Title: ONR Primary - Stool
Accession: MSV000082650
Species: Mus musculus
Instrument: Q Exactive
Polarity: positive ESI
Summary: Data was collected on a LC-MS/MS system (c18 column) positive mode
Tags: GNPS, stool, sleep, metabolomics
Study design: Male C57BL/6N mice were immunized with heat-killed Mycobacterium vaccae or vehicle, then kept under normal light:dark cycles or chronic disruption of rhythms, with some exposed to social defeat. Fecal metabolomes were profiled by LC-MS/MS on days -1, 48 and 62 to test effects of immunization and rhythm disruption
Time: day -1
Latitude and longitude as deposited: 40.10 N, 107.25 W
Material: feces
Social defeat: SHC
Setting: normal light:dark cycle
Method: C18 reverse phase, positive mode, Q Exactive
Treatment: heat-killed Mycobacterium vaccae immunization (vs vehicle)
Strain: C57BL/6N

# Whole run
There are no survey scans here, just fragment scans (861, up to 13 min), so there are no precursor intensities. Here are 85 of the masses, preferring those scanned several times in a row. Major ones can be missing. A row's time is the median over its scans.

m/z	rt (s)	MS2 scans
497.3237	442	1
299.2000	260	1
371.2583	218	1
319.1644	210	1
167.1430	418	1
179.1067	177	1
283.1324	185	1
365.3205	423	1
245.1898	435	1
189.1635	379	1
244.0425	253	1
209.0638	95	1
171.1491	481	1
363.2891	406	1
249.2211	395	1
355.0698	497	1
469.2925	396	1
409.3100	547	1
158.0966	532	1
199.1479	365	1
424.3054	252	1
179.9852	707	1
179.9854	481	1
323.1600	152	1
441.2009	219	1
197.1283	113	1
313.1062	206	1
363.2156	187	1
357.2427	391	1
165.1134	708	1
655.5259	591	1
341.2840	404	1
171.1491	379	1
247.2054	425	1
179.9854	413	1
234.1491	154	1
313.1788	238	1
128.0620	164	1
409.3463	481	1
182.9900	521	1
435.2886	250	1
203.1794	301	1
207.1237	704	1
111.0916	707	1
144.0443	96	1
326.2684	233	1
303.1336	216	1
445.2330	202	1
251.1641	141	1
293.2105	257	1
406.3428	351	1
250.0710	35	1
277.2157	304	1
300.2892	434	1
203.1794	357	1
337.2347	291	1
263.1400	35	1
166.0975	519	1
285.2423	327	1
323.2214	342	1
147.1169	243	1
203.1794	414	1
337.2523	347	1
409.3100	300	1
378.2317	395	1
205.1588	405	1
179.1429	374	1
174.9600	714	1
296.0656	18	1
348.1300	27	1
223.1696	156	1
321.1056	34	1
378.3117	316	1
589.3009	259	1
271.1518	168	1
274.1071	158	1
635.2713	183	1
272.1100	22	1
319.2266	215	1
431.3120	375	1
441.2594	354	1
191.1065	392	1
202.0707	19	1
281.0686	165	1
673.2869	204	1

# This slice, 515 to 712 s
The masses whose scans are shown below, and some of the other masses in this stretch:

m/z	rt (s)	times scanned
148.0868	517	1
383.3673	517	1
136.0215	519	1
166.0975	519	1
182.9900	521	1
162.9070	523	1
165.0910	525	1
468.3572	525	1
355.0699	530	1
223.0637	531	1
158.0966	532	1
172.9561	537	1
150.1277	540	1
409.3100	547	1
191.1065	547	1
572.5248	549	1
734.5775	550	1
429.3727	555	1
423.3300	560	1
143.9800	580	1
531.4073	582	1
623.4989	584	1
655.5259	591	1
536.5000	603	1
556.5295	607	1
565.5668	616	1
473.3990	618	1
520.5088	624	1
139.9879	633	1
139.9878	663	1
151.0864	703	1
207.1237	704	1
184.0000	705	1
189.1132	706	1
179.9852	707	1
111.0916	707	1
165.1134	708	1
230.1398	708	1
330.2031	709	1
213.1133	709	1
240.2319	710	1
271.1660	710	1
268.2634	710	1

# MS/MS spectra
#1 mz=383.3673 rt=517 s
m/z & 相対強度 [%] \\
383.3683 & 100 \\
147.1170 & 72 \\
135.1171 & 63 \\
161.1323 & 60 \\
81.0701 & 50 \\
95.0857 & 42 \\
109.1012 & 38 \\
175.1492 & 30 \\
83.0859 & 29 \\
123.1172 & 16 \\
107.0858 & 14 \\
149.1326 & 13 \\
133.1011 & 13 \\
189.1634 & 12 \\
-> Fragment formulas: 161.1323 C12H17+, 147.1170 C11H15+, 135.1171 C10H15+, 109.1012 C8H13+, 95.0857 C7H11+, 81.0701 C6H9+. Composition C28H47+; not identified further. Class: Steroids and steroid derivatives.
Structure candidates, most likely first: 0.26 Campesterol, CC(C)C(C)CCC(C)C1CCC2C3CC=C4CC(O)CCC4(C)C3CCC12C as [M+H-H2O]+ | 0.04 6alpha-hydroxycampestanol, CC(C)C(C)CCC(C)C1CCC2C3CC(O)C4CC(O)CCC4(C)C3CCC12C as [M+H-2H2O]+ | 0.70 other

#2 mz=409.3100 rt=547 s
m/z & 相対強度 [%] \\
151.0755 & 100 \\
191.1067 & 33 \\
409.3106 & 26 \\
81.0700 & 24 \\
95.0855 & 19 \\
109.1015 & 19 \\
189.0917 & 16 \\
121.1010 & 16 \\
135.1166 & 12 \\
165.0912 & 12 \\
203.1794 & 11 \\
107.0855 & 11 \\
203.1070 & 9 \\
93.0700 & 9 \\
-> Fragment formulas: 191.1067 C12H15O2+, 151.0755 C9H11O2+, 81.0700 C6H9+. Composition C28H41O2+; not identified further. Class: Prenol lipids.
Structure candidates for C28H42O3 [M+H-H2O]+, most likely first: 0.13 13'-Hydroxy-gamma-tocotrienol, CC(=CCCC(C)=CCCC(C)=CCCC1(C)CCc2cc(O)c(C)c(C)c2O1)CO | 0.87 other

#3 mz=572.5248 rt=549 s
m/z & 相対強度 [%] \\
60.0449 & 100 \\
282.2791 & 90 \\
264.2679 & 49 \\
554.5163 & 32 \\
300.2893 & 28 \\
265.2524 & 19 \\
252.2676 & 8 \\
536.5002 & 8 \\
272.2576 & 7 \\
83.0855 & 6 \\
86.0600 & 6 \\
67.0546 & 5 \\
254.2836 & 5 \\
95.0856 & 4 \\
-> Assigned product ions: 282.2791 C18H36NO+, 60.0449 C2H6NO+. C34H70NO5+; most likely C34H69NO5 as [M+H]+. No structure assigned. Class: Sphingolipids.

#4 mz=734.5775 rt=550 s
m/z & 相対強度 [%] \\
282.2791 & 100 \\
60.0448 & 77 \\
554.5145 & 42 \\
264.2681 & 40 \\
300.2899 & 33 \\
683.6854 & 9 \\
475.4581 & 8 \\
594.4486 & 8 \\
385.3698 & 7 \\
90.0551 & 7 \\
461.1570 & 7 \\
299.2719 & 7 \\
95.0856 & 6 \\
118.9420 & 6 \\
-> Assigned product ions: 554.5145 C34H68NO4+, 300.2899 C18H38NO2+, 282.2791 C18H36NO+, 264.2681 C18H34N+, 90.0551 C3H8NO2+, 60.0448 C2H6NO+. C40H80NO10+; most likely C40H79NO10 as [M+H]+. No structure assigned.

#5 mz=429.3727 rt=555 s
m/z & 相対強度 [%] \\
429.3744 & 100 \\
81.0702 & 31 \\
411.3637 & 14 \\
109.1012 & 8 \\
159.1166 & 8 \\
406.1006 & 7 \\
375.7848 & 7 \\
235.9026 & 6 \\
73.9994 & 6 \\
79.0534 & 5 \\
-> Peaks explained: 411.3637 C29H47O+, 159.1166 C12H15+, 109.1012 C8H13+, 81.0702 C6H9+, 79.0534 C6H7+. Composition C29H49O2+; not identified further.

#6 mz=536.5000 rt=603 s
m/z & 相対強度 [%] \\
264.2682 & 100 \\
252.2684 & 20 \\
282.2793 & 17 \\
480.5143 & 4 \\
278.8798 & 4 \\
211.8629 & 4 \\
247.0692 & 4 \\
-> Fragment formulas: 282.2793 C18H36NO+, 264.2682 C18H34N+, 252.2684 C17H34N+. C34H66NO3+; most likely C34H65NO3 as [M+H]+. No structure assigned. Class: Sphingolipids.

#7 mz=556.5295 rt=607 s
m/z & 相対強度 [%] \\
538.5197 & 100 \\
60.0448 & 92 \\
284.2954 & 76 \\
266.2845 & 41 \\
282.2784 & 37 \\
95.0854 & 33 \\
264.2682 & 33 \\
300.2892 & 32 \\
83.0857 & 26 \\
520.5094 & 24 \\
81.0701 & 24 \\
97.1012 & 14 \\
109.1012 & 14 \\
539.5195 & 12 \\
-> C34H70NO4+; most likely C34H69NO4 as [M+H]+. No structure assigned.

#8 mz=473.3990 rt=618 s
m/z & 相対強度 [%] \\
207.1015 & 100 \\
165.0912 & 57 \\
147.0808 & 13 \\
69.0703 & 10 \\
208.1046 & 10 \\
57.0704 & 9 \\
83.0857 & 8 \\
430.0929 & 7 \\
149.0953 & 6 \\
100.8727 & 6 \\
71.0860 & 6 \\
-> Fragments: 207.1015 C12H15O3+, 165.0912 C10H13O2+, 147.0808 C10H11O+, 69.0703 C5H9+. Putatively alpha-TOCHOPHERYL ACETATE (C31H52O3, [M+H]+): CC(=O)Oc1c(C)c(C)c2c(c1C)CCC(C)(CCCC(C)CCCC(C)CCCC(C)C)O2 Chain isomers are possible. Compound class: Lipids and lipid-like molecules / Prenol lipids.

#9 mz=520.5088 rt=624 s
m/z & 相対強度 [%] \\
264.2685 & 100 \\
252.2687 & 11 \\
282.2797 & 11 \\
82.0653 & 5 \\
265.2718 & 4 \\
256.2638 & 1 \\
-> Assigned ions: 282.2797 C18H36NO+, 264.2685 C18H34N+, 252.2687 C17H34N+. [M+H-H2O]+ of Cer 18:1;O2/16:0, C34H67NO3 (rule-based lipid annotation).

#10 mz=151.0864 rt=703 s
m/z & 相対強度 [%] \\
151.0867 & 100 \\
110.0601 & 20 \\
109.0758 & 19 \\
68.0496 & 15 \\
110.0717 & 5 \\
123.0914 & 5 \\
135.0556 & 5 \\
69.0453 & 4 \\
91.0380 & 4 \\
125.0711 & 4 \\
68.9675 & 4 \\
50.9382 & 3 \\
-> Fragment formulas: 110.0601 C6H8NO+, 109.0758 C6H9N2+. Composition C8H11N2O+; not identified further.

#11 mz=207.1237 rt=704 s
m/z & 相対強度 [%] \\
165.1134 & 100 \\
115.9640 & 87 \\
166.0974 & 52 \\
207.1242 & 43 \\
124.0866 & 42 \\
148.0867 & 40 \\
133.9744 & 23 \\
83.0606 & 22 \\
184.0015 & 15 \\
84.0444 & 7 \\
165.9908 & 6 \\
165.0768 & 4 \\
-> Fragments: 166.0974 C8H12N3O+, 165.1134 C8H13N4+, 124.0866 C6H10N3+. Composition C10H15N4O+; not identified further.

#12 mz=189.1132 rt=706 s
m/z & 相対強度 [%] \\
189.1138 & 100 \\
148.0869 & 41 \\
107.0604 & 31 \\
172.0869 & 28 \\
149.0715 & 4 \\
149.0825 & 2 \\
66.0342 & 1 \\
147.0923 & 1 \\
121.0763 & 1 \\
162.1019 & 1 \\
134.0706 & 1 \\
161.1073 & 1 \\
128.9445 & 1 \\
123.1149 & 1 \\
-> Assigned ions: 172.0869 C10H10N3+, 149.0825 C7H9N4+, 148.0869 C8H10N3+, 107.0604 C6H7N2+. Composition C10H13N4+; not identified further. Possibly formed in the source.

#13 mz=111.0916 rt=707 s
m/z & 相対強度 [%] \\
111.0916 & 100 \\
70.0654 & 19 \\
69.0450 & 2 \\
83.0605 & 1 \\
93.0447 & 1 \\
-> Fragment formulas: 83.0605 C4H7N2+, 70.0654 C4H8N+, 69.0450 C3H5N2+. Composition C6H11N2+; not identified further.

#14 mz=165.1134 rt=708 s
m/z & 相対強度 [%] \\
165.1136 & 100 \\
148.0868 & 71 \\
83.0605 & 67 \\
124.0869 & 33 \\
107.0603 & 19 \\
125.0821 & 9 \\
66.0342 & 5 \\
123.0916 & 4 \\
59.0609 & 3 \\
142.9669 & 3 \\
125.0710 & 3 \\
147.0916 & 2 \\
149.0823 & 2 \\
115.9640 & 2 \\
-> Fragments: 148.0868 C8H10N3+, 124.0869 C6H10N3+, 83.0605 C4H7N2+. Composition C8H13N4+; not identified further.

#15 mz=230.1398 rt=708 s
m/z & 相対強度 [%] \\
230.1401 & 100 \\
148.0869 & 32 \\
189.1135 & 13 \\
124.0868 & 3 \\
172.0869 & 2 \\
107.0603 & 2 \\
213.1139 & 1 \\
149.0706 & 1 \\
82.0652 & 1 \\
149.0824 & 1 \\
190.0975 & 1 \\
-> Fragment formulas: 189.1135 C10H13N4+, 172.0869 C10H10N3+, 148.0869 C8H10N3+, 124.0868 C6H10N3+. Composition C12H16N5+; not identified further. Class: Diazines.

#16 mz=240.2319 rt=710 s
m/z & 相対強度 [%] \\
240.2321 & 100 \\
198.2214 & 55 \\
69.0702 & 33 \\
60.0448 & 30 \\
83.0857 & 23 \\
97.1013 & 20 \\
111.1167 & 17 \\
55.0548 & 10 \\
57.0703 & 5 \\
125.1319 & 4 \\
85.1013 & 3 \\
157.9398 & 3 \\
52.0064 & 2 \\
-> Fragment formulas: 198.2214 C13H28N+, 111.1167 C8H15+, 97.1013 C7H13+, 83.0857 C6H11+, 69.0702 C5H9+, 60.0448 C2H6NO+. Level 3: related to the [M+H-H2O]+ ion of N-(10-hydroxy-10-methylundecyl)acetamide, CC(=O)NCCCCCCCCCC(C)(C)O, with +CH2 (+14.0157 Da). (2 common, 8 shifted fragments) Ion formula C15H30NO+. Suggests one more CH2 (methylated form or homolog). Treat the relationship as a lead only.

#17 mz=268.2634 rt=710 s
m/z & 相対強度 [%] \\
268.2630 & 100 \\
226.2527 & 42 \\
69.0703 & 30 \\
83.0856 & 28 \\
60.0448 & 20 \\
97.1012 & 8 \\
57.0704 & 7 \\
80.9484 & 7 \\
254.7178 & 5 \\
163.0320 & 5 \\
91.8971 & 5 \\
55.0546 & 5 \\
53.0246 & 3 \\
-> Fragments: 226.2527 C15H32N+, 83.0856 C6H11+, 69.0703 C5H9+. Composition C17H34NO+; not identified further.

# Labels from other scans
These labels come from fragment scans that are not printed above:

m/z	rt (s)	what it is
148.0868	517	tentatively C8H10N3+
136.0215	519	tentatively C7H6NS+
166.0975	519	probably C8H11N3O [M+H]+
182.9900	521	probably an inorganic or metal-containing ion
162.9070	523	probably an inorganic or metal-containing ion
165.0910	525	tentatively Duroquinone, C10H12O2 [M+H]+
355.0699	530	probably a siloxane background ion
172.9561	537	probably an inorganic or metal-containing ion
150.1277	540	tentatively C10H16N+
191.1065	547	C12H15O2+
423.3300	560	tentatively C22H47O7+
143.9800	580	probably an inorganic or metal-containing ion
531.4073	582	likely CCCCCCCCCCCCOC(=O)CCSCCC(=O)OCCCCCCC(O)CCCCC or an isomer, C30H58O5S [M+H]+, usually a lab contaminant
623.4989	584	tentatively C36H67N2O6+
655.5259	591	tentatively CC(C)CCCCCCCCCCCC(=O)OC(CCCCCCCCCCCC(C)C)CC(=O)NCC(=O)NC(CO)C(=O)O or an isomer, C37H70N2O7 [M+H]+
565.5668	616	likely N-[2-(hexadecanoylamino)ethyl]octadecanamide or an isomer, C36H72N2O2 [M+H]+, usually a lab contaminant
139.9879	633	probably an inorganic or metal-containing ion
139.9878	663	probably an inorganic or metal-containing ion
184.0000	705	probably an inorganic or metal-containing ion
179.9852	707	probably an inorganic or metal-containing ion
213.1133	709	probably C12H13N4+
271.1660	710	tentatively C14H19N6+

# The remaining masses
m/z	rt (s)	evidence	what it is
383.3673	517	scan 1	C28H47+
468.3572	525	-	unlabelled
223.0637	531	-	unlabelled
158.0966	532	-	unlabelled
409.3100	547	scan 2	C28H41O2+
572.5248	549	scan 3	probably C34H69NO5 [M+H]+
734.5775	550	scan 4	probably C40H79NO10 [M+H]+
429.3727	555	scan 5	C29H49O2+
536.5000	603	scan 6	probably C34H65NO3 [M+H]+
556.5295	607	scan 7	probably C34H69NO4 [M+H]+
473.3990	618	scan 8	putatively alpha-TOCHOPHERYL ACETATE or an isomer, C31H52O3 [M+H]+
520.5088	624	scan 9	Cer 18:1;O2/16:0, C34H67NO3 [M+H-H2O]+
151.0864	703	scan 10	C8H11N2O+
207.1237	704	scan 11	C10H15N4O+
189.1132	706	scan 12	C10H13N4+
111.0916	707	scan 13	C6H11N2+
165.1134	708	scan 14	C8H13N4+
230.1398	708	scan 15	C12H16N5+
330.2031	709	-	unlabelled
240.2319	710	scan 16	C15H30NO+
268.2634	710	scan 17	C17H34NO+